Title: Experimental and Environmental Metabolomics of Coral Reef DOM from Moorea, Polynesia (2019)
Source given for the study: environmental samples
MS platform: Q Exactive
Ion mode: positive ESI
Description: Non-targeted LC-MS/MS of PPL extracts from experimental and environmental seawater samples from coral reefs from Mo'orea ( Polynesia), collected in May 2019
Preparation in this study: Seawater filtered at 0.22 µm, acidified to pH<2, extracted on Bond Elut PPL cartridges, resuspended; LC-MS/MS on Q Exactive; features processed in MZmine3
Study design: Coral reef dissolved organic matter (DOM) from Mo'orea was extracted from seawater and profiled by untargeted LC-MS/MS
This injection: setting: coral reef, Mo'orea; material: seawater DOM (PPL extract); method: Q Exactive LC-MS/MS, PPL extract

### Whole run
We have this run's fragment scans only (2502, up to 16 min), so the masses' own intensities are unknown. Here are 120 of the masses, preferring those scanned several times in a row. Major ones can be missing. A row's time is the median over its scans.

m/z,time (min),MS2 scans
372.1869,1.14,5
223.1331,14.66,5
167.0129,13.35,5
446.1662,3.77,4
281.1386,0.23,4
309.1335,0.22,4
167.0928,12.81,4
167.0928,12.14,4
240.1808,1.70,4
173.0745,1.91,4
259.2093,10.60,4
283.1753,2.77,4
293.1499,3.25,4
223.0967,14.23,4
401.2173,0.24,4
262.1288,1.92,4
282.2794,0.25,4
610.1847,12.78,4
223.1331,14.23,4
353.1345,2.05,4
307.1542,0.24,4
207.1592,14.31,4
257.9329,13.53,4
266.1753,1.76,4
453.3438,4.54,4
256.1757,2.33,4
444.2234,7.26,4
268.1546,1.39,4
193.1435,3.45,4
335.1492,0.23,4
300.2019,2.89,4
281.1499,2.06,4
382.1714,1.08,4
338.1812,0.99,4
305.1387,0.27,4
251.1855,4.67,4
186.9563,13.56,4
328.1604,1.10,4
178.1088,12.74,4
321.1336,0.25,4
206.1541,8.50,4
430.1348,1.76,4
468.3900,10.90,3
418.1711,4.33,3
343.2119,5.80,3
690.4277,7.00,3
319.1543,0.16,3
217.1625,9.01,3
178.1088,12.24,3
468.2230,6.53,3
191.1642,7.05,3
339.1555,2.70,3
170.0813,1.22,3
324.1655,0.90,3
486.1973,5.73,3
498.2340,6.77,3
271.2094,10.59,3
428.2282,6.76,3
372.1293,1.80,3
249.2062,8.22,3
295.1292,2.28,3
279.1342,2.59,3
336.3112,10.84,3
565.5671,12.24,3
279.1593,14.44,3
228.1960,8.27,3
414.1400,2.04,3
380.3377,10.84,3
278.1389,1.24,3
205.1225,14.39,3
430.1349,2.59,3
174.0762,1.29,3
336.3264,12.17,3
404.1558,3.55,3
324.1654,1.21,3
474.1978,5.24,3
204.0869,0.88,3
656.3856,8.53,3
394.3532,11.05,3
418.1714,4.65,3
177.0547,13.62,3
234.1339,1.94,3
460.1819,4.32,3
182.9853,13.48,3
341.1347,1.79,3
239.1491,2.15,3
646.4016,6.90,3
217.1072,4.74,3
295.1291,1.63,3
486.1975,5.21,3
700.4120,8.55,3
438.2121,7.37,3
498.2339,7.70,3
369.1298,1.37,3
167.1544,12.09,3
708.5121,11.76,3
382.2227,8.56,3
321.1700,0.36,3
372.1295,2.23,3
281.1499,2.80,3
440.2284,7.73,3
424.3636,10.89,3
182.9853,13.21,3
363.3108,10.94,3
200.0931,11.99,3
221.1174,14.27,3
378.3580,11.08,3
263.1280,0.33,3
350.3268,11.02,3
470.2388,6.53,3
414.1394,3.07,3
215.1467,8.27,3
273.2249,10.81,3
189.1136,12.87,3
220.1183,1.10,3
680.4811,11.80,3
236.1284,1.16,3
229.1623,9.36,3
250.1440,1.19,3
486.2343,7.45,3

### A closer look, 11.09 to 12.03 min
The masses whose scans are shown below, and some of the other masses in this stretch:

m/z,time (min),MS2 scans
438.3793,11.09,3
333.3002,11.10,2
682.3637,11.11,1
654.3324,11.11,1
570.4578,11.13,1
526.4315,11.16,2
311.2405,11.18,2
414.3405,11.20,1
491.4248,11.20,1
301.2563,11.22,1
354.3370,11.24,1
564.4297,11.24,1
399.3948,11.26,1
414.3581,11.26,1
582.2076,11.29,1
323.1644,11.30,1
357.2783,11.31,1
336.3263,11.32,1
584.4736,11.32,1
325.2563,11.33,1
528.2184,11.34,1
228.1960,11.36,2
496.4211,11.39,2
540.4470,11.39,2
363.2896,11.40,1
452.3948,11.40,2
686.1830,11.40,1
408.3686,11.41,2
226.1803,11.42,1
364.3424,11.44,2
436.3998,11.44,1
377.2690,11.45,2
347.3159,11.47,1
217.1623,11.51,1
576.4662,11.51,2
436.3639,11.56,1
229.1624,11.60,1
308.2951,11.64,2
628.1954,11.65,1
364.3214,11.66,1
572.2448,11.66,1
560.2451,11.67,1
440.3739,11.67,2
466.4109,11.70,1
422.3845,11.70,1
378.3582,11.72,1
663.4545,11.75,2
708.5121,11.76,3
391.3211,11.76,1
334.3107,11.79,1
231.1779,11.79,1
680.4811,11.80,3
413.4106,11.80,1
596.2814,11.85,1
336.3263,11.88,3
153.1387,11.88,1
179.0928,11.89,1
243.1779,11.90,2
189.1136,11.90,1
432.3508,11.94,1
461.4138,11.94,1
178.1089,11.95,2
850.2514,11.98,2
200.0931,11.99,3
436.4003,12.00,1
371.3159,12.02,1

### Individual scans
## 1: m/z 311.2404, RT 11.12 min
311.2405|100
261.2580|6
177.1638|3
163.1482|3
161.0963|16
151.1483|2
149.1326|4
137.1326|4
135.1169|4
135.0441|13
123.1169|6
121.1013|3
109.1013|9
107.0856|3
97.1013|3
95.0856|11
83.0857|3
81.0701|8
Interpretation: Best ion formula, uncertain: C19H35OS+. A better scan would help confirm this. Estimated probability 0.78.
Fragment ions: 311.2405 = C19H35OS+ precursor | 261.2580 = C19H33+ loss of H2OS | 177.1638 = C13H21+ | 163.1482 = C12H19+ | 151.1483 = C11H19+ | 149.1326 = C11H17+ | 137.1326 = C10H17+ | 135.1169 = C10H15+ | 123.1169 = C9H15+ | 121.1013 = C9H13+ | 109.1013 = C8H13+ | 107.0856 = C8H11+ | 97.1013 = C7H13+ | 95.0856 = C7H11+ | 83.0857 = C6H11+ | 81.0701 = C6H9+

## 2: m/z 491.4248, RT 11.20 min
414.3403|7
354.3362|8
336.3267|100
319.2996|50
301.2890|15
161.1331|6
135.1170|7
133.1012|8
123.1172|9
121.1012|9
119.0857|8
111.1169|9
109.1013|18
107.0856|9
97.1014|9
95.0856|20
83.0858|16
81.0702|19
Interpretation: By mass alone: 161.1331 C12H17+, 135.1170 C10H15+, 133.1012 C10H13+, 123.1172 C9H15+, 121.1012 C9H13+, 119.0857 C9H11+, 111.1169 C8H15+, 109.1013 C8H13+, 107.0856 C8H11+, 97.1014 C7H13+, 95.0856 C7H11+, 83.0858 C6H11+, 81.0702 C6H9+. No confident formula. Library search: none.

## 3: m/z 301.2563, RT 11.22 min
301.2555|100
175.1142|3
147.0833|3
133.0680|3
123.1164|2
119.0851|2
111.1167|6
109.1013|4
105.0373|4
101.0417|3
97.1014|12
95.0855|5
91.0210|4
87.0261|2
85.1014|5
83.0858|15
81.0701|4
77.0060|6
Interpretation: C18H37OS+; most likely C18H36OS as [M+H]+. No structure assigned. Estimated probability 0.74.
Fragment ions: 301.2555 = C18H37OS+ precursor | 147.0833 = C7H15OS+ | 133.0680 = C6H13OS+ | 123.1164 = C9H15+ | 111.1167 = C8H15+ | 109.1013 = C8H13+ | 105.0373 = C4H9OS+ | 101.0417 = C5H9S+ | 97.1014 = C7H13+ | 95.0855 = C7H11+ | 91.0210 = C3H7OS+ | 87.0261 = C4H7S+ | 85.1014 = C6H13+ | 83.0858 = C6H11+ | 81.0701 = C6H9+ | 77.0060 = C2H5OS+

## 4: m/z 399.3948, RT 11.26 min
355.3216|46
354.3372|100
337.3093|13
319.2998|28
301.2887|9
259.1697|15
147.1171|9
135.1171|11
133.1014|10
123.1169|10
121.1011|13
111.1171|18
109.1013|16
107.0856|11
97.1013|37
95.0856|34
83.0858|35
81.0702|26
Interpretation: Mass differences fit C2H7N to 354.3372. By mass alone: 147.1171 C11H15+, 135.1171 C10H15+, 133.1014 C10H13+, 123.1169 C9H15+, 121.1011 C9H13+, 111.1171 C8H15+, 109.1013 C8H13+, 107.0856 C8H11+, 97.1013 C7H13+, 95.0856 C7H11+, 83.0858 C6H11+, 81.0702 C6H9+. No confident formula. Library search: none.

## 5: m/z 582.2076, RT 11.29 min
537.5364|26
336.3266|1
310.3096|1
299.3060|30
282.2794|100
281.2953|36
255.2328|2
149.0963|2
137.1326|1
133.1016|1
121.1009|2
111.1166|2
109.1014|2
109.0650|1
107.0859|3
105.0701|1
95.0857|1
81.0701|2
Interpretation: Reads as siloxane background ion. A better scan would help confirm this. Estimated probability 0.93.

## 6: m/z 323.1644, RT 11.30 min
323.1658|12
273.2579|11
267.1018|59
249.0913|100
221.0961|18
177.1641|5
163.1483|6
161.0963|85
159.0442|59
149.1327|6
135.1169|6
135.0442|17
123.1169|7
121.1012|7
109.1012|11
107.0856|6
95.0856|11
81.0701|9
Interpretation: Best ion formula, uncertain: C21H23O3+. Estimated probability 0.78.
Fragment ions: 323.1658 = C21H23O3+ precursor | 267.1018 = C17H15O3+ loss of C4H8 | 249.0913 = C17H13O2+ loss of C4H10O | 221.0961 = C16H13O+ | 161.0963 = C11H13O+ | 159.0442 = C10H7O2+ | 149.1327 = C11H17+ | 135.1169 = C10H15+ | 135.0442 = C8H7O2+ | 123.1169 = C9H15+ | 121.1012 = C9H13+ | 109.1012 = C8H13+ | 107.0856 = C8H11+ | 95.0856 = C7H11+ | 81.0701 = C6H9+

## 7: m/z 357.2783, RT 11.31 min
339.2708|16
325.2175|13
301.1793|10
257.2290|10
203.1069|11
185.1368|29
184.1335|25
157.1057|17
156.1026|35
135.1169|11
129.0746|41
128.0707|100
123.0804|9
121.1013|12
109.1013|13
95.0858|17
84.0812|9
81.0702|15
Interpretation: Best ion formula, uncertain: C24H37O2+. A better scan would help confirm this.

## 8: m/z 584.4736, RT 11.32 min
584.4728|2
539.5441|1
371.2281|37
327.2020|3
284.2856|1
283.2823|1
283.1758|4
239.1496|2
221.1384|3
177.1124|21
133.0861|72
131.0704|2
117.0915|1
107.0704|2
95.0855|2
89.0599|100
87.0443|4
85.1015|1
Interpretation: [M+NH4]+ of C30H62O9; a weak lead is CCCCCCCCCCCCCCOCCOCCOCCOCCOCCOCCOCCOCCO or something close to it. Estimated probability 0.60. Class: Organooxygen compounds.
Fragment ions: 584.4728 = C30H66NO9+ precursor | 371.2281 = C16H35O9+ | 283.1758 = C12H27O7+ | 177.1124 = C8H17O4+ | 133.0861 = C6H13O3+ | 89.0599 = C4H9O2+

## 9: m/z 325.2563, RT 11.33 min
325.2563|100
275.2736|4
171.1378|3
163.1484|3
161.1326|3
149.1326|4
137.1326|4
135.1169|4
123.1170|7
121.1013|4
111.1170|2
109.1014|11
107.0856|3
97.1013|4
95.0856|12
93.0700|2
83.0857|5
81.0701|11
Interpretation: Best ion formula, uncertain: C20H37OS+. Estimated probability 0.53.
Fragment ions: 325.2563 = C20H37OS+ precursor | 275.2736 = C20H35+ loss of H2OS | 163.1484 = C12H19+ | 161.1326 = C12H17+ | 149.1326 = C11H17+ | 137.1326 = C10H17+ | 135.1169 = C10H15+ | 123.1170 = C9H15+ | 121.1013 = C9H13+ | 111.1170 = C8H15+ | 109.1014 = C8H13+ | 107.0856 = C8H11+ | 97.1013 = C7H13+ | 95.0856 = C7H11+ | 93.0700 = C7H9+ | 83.0857 = C6H11+ | 81.0701 = C6H9+

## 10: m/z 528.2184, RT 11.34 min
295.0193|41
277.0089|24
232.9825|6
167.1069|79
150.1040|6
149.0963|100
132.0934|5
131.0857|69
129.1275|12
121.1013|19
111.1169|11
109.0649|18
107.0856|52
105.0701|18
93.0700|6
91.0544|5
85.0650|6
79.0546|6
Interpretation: By mass alone: 167.1069 C10H15O2+, 149.0963 C10H13O+, 131.0857 C10H11+, 129.1275 C8H17O+, 121.1013 C9H13+, 111.1169 C8H15+, 109.0649 C7H9O+, 107.0856 C8H11+, 105.0701 C8H9+, 93.0700 C7H9+, 91.0544 C7H7+, 85.0650 C5H9O+, 79.0546 C6H7+. Tentative formulas, best first: C25H39NO7PS+, score 0.12. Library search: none.

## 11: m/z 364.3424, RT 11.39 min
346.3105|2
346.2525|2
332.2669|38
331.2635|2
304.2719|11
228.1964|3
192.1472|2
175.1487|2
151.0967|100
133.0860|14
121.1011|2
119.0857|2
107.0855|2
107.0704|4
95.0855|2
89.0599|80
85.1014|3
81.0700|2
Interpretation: C20H46NO4+; most likely C20H42O4 as [M+NH4]+. No structure assigned. Estimated probability 0.86. Class: Organooxygen compounds.
Chance of each structure for C20H42O4 [M+NH4]+: 2-[2-(2-tetradecoxyethoxy)ethoxy]ethanol, CCCCCCCCCCCCCCOCCOCCOCCO, p=0.46 | 2-[2-(2-tetradecan-2-yloxyethoxy)ethoxy]ethanol, CCCCCCCCCCCCC(C)OCCOCCOCCO, p=0.09 | none of these, p=0.45
Fragment ions: 151.0967 = C6H15O4+ | 107.0704 = C4H11O3+

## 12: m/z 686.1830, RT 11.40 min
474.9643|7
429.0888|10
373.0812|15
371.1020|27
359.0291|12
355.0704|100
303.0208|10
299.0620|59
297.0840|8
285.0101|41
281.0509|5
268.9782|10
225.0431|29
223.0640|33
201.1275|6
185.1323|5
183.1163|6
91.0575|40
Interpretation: Reads as siloxane background ion. Estimated probability 0.95.

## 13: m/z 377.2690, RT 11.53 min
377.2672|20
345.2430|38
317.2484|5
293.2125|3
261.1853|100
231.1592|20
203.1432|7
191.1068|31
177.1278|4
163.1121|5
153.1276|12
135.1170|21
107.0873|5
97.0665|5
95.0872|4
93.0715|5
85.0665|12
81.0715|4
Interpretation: C23H37O4+; most likely C23H36O4 as [M+H]+. No structure assigned. Estimated probability 0.89.
Fragment ions: 377.2672 = C23H37O4+ precursor | 345.2430 = C22H33O3+ loss of CH4O | 317.2484 = C21H33O2+ loss of C2H4O2 | 261.1853 = C17H25O2+ | 231.1592 = C12H23O4+ | 203.1432 = C14H19O+ | 191.1068 = C12H15O2+ | 177.1278 = C12H17O+ | 163.1121 = C11H15O+ | 153.1276 = C10H17O+ | 135.1170 = C10H15+

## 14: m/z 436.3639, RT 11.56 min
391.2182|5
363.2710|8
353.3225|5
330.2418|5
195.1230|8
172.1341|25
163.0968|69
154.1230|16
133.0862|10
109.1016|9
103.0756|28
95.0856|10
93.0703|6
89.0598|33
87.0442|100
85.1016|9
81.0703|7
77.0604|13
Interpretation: Best ion formula, uncertain: C23H50NO6+. Estimated probability 0.54.
Fragment ions: 195.1230 = C8H19O5+ | 172.1341 = C9H18NO2+ | 163.0968 = C7H15O4+ | 154.1230 = C9H16NO+ | 109.1016 = C8H13+ | 103.0756 = C5H11O2+ | 95.0856 = C7H11+ | 93.0703 = C7H9+ | 87.0442 = C4H7O2+ | 85.1016 = C6H13+ | 81.0703 = C6H9+ | 77.0604 = C3H9O2+

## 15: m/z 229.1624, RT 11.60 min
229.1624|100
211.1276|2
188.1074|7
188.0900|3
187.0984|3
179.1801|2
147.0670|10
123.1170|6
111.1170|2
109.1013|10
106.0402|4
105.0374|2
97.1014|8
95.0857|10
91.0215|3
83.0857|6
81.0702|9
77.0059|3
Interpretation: Best ion formula, uncertain: C13H25OS+. The call may need more than this one scan. Estimated probability 0.79.
Fragment ions: 229.1624 = C13H25OS+ precursor | 179.1801 = C13H23+ loss of H2OS | 123.1170 = C9H15+ | 111.1170 = C8H15+ | 109.1013 = C8H13+ | 105.0374 = C4H9OS+ | 97.1014 = C7H13+ | 95.0857 = C7H11+ | 91.0215 = C3H7OS+ | 83.0857 = C6H11+ | 81.0702 = C6H9+ | 77.0059 = C2H5OS+

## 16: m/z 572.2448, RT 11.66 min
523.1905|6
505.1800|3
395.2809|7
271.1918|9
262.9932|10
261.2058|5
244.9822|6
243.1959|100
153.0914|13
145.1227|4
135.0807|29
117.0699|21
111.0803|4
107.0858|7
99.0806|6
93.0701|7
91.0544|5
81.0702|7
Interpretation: By mass alone: 153.0914 C9H13O2+, 135.0807 C9H11O+, 117.0699 C9H9+, 107.0858 C8H11+, 99.0806 C6H11O+, 93.0701 C7H9+, 81.0702 C6H9+. No confident formula. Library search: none.

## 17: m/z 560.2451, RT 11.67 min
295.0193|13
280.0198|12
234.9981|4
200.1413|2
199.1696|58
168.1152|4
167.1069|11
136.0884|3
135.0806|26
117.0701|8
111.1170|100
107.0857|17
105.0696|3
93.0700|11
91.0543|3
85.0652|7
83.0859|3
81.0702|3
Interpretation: Tentative formulas, best first: C24H38N3O12+, score 0.64. If right, neutral C24H37N3O12, [M+H]+. Assuming C24H38N3O12+: assigned ions: 295.0193 C11H7N2O8+, 280.0198 C10H6N3O7+, 199.1696 C12H23O2+, 167.1069 C10H15O2+, 135.0806 C9H11O+, 117.0701 C9H9+, 111.1170 C8H15+, 107.0857 C8H11+, 93.0700 C7H9+, 85.0652 C5H9O+. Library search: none.

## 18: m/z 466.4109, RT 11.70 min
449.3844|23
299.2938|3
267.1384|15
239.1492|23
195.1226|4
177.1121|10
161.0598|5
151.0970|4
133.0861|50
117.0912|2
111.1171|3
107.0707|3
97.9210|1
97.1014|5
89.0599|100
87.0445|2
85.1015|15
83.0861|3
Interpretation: [M+NH4]+ of C25H52O6; a weak lead is CCCCCCCCCCCCCCCOCCOCCOCCOCCOCCO or something close to it. Estimated probability 0.53.
Fragment ions: 449.3844 = C25H53O6+ loss of NH3 | 239.1492 = C10H23O6+ | 97.1014 = C7H13+ | 85.1015 = C6H13+

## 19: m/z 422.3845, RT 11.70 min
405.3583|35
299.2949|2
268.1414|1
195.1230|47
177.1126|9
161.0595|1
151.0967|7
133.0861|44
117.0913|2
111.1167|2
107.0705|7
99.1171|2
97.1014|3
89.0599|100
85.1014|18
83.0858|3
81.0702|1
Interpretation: [M+NH4]+ of C23H48O5; a weak lead is 2-[2-[2-(2-pentadecoxyethoxy)ethoxy]ethoxy]ethanol, CCCCCCCCCCCCCCCOCCOCCOCCOCCO or something close to it. Estimated probability 0.52.
Fragment ions: 405.3583 = C23H49O5+ loss of NH3 | 195.1230 = C8H19O5+ | 151.0967 = C6H15O4+ | 107.0705 = C4H11O3+ | 85.1014 = C6H13+

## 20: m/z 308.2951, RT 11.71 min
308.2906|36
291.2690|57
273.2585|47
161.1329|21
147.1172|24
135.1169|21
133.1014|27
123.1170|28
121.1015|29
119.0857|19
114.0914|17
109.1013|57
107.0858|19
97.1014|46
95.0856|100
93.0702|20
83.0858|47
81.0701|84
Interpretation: Tentatively the lipid FA 20:2 amide (C20H37NO, [M+H]+). Estimated probability 0.50.
Fragment ions: 291.2690 = C20H35O+ loss of NH3 | 273.2585 = C20H33+ loss of H2O + NH3 | 161.1329 = C12H17+ | 147.1172 = C11H15+ | 135.1169 = C10H15+ | 133.1014 = C10H13+ | 123.1170 = C9H15+ | 121.1015 = C9H13+ | 119.0857 = C9H11+ | 114.0914 = C6H12NO+ | 109.1013 = C8H13+ | 107.0858 = C8H11+ | 97.1014 = C7H13+ | 95.0856 = C7H11+ | 93.0702 = C7H9+ | 83.0858 = C6H11+ | 81.0701 = C6H9+

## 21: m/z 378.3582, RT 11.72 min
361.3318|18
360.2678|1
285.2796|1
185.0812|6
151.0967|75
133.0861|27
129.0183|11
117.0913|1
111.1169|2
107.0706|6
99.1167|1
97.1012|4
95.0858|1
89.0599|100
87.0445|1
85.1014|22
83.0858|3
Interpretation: [M+NH4]+ of C21H44O4; a weak lead is 2-[2-(2-pentadecoxyethoxy)ethoxy]ethanol, CCCCCCCCCCCCCCCOCCOCCOCCO or something close to it. Estimated probability 0.66.
Fragment ions: 361.3318 = C21H45O4+ loss of NH3 | 151.0967 = C6H15O4+ | 107.0706 = C4H11O3+ | 85.1014 = C6H13+

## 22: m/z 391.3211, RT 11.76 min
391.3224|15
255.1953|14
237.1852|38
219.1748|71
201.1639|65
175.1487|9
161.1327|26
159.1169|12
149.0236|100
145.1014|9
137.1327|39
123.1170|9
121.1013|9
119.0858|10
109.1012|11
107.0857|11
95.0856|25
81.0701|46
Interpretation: C25H43O3+; most likely C25H42O3 as [M+H]+. No structure assigned. Estimated probability 0.95.
Fragment ions: 391.3224 = C25H43O3+ precursor | 255.1953 = C15H27O3+ | 237.1852 = C15H25O2+ | 219.1748 = C15H23O+ | 201.1639 = C15H21+ | 175.1487 = C13H19+ | 161.1327 = C12H17+ | 159.1169 = C12H15+ | 145.1014 = C11H13+ | 137.1327 = C10H17+ | 123.1170 = C9H15+ | 121.1013 = C9H13+ | 119.0858 = C9H11+ | 109.1012 = C8H13+ | 107.0857 = C8H11+ | 95.0856 = C7H11+ | 81.0701 = C6H9+

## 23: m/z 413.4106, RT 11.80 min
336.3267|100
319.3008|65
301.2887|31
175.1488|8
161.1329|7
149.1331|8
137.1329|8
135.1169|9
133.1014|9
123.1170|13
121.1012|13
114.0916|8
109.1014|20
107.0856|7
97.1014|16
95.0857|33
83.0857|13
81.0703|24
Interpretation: By mass alone: 161.1329 C12H17+, 149.1331 C11H17+, 137.1329 C10H17+, 135.1169 C10H15+, 133.1014 C10H13+, 123.1170 C9H15+, 121.1012 C9H13+, 114.0916 C6H12NO+, 109.1014 C8H13+, 107.0856 C8H11+, 97.1014 C7H13+, 95.0857 C7H11+, 83.0857 C6H11+, 81.0703 C6H9+. Tentative formulas, best first: C25H53N2O2+, score 0.32. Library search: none.

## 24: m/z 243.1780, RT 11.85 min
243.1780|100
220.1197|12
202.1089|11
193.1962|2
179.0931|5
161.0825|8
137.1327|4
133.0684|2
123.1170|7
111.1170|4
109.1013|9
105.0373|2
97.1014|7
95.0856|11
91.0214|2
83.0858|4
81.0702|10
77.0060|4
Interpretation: C14H27OS+; most likely C14H26OS as [M+H]+. No structure assigned. A better scan would help confirm this. Estimated probability 0.73.
Fragment ions: 243.1780 = C14H27OS+ precursor | 193.1962 = C14H25+ loss of H2OS | 137.1327 = C10H17+ | 133.0684 = C6H13OS+ | 123.1170 = C9H15+ | 111.1170 = C8H15+ | 109.1013 = C8H13+ | 105.0373 = C4H9OS+ | 97.1014 = C7H13+ | 95.0856 = C7H11+ | 91.0214 = C3H7OS+ | 83.0858 = C6H11+ | 81.0702 = C6H9+ | 77.0060 = C2H5OS+

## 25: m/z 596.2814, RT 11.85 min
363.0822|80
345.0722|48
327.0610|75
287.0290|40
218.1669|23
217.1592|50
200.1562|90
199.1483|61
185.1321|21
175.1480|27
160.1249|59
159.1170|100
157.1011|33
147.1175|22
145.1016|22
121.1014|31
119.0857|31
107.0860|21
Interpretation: By mass alone: 159.1170 C12H15+, 157.1011 C12H13+, 147.1175 C11H15+, 145.1016 C11H13+, 121.1014 C9H13+, 119.0857 C9H11+, 107.0860 C8H11+. No confident formula. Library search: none.

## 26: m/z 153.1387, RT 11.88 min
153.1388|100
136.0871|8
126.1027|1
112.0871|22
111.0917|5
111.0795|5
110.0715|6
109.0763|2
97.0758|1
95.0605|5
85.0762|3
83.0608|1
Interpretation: Best ion formula, uncertain: C9H17N2+. The call may need more than this one scan.

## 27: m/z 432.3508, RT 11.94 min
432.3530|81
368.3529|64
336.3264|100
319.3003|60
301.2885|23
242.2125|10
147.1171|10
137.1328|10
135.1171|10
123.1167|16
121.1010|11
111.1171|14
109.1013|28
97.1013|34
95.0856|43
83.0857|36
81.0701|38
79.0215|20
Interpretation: Best ion formula, uncertain: C24H50NO3S+. Estimated probability 0.76.
Fragment ions: 432.3530 = C24H50NO3S+ precursor | 368.3529 = C23H46NO2+ loss of CH4OS | 336.3264 = C22H42NO+ | 319.3003 = C22H39O+ | 301.2885 = C22H37+ | 242.2125 = C14H28NO2+ | 147.1171 = C11H15+ | 137.1328 = C10H17+ | 135.1171 = C10H15+ | 123.1167 = C9H15+ | 121.1010 = C9H13+ | 111.1171 = C8H15+ | 109.1013 = C8H13+ | 97.1013 = C7H13+ | 95.0856 = C7H11+ | 83.0857 = C6H11+ | 81.0701 = C6H9+ | 79.0215 = C2H7OS+

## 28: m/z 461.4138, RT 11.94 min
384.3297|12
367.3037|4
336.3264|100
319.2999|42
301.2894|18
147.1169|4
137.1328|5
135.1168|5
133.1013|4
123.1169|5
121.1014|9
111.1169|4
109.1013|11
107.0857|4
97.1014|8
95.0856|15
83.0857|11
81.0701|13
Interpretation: By mass alone: 137.1328 C10H17+, 135.1168 C10H15+, 121.1014 C9H13+, 109.1013 C8H13+, 97.1014 C7H13+, 95.0856 C7H11+, 83.0857 C6H11+, 81.0701 C6H9+. No confident formula. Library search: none.

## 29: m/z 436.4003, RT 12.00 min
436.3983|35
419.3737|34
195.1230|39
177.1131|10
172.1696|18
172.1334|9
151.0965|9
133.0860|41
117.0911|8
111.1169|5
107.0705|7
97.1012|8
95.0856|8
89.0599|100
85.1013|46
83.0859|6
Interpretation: Likely 2-[2-[2-(2-hexadecoxyethoxy)ethoxy]ethoxy]ethanol, CCCCCCCCCCCCCCCCOCCOCCOCCOCCO or a close isomer (C24H50O5, [M+NH4]+). Estimated probability 0.72.
Fragment ions: 436.3983 = C24H54NO5+ precursor | 419.3737 = C24H51O5+ loss of NH3 | 195.1230 = C8H19O5+ | 172.1696 = C10H22NO+ | 172.1334 = C9H18NO2+ | 151.0965 = C6H15O4+ | 117.0911 = C6H13O2+ | 111.1169 = C8H15+ | 107.0705 = C4H11O3+ | 97.1012 = C7H13+ | 95.0856 = C7H11+ | 85.1013 = C6H13+ | 83.0859 = C6H11+

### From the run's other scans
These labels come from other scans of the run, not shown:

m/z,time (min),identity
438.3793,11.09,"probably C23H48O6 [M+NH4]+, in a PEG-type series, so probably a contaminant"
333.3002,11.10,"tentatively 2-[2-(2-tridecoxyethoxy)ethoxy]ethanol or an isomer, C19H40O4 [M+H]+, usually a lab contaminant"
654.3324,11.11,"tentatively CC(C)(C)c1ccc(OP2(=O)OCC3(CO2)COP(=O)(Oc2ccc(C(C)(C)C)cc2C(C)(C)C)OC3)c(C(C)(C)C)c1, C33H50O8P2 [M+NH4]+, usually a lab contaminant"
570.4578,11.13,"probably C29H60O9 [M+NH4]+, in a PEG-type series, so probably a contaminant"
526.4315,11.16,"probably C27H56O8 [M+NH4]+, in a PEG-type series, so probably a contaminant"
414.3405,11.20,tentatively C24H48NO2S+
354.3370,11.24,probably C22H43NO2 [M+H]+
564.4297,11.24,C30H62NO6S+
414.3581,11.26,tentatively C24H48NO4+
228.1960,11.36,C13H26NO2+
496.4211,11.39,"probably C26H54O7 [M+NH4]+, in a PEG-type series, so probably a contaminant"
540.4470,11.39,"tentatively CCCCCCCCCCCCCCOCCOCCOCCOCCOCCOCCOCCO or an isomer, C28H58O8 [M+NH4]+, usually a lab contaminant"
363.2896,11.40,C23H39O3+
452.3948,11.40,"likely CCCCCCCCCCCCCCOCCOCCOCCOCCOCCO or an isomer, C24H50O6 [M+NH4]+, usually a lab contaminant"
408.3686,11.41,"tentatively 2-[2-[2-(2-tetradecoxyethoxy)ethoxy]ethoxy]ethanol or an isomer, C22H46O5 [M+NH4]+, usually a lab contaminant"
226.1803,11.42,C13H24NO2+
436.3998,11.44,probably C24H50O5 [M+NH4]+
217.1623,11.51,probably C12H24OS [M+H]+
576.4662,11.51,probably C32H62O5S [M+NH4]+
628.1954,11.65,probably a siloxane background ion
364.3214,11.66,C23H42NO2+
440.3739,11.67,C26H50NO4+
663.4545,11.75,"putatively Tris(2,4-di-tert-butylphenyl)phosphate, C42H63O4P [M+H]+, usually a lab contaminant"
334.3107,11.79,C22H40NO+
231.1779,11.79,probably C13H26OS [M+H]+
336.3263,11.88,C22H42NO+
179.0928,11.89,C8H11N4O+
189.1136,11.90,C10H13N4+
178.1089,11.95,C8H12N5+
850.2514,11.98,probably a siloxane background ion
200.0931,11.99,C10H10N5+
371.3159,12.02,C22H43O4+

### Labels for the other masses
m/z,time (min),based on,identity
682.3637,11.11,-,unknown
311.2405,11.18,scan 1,tentatively C19H35OS+
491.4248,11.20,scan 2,unknown
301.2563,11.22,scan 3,probably C18H36OS [M+H]+
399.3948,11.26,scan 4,unknown
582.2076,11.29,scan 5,probably a siloxane background ion
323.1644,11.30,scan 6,tentatively C21H23O3+
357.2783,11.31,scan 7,tentatively C24H37O2+
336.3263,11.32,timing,probably [M+H-H2O]+ of the molecule that gives 354.3370 (C22H43NO2)
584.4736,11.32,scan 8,"tentatively CCCCCCCCCCCCCCOCCOCCOCCOCCOCCOCCOCCOCCO or an isomer, C30H62O9 [M+NH4]+, usually a lab contaminant"
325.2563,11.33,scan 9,tentatively C20H37OS+
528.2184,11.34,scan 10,unknown
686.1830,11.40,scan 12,probably a siloxane background ion
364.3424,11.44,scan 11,"probably C20H42O4 [M+NH4]+, in a PEG-type series, so probably a contaminant"
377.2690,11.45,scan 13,probably C23H36O4 [M+H]+
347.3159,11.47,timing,"probably [M+H]+ of the molecule that gives 364.3424 (C20H42O4), in a PEG-type series, so probably a contaminant"
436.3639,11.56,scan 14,tentatively C23H50NO6+
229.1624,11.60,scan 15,tentatively C13H25OS+
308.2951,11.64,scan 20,"tentatively FA 20:2 amide, C20H37NO [M+H]+"
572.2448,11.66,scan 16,unknown
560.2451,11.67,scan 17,unknown
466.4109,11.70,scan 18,"tentatively CCCCCCCCCCCCCCCOCCOCCOCCOCCOCCO or an isomer, C25H52O6 [M+NH4]+, usually a lab contaminant"
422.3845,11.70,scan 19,"tentatively 2-[2-[2-(2-pentadecoxyethoxy)ethoxy]ethoxy]ethanol or an isomer, C23H48O5 [M+NH4]+, usually a lab contaminant"
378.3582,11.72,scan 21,"tentatively 2-[2-(2-pentadecoxyethoxy)ethoxy]ethanol or an isomer, C21H44O4 [M+NH4]+, usually a lab contaminant"
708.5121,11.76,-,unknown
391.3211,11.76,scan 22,probably C25H42O3 [M+H]+
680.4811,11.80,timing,"probably [M+NH4]+ of the molecule that gives 663.4545 (putatively Tris(2,4-di-tert-butylphenyl)phosphate), usually a lab contaminant"
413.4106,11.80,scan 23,unknown
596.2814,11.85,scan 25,unknown
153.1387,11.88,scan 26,tentatively C9H17N2+
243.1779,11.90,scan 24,probably C14H26OS [M+H]+
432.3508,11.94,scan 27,tentatively C24H50NO3S+
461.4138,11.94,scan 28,unknown
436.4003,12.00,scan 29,"likely 2-[2-[2-(2-hexadecoxyethoxy)ethoxy]ethoxy]ethanol or an isomer, C24H50O5 [M+NH4]+, usually a lab contaminant"

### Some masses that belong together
- At 11.24 min, 2 masses probably come from one molecule, C22H43NO2: 354.3370 [M+H]+ and 336.3263 [M+H-H2O]+.
- At 11.44 min, 2 masses probably come from one molecule, C20H42O4, in a PEG-type series, so probably a contaminant: 364.3424 [M+NH4]+ and 347.3159 [M+H]+.
- At 11.75 min, 2 masses probably come from one molecule, putatively Tris(2,4-di-tert-butylphenyl)phosphate (C42H63O4P), usually a lab contaminant: 663.4545 [M+H]+ and 680.4811 [M+NH4]+.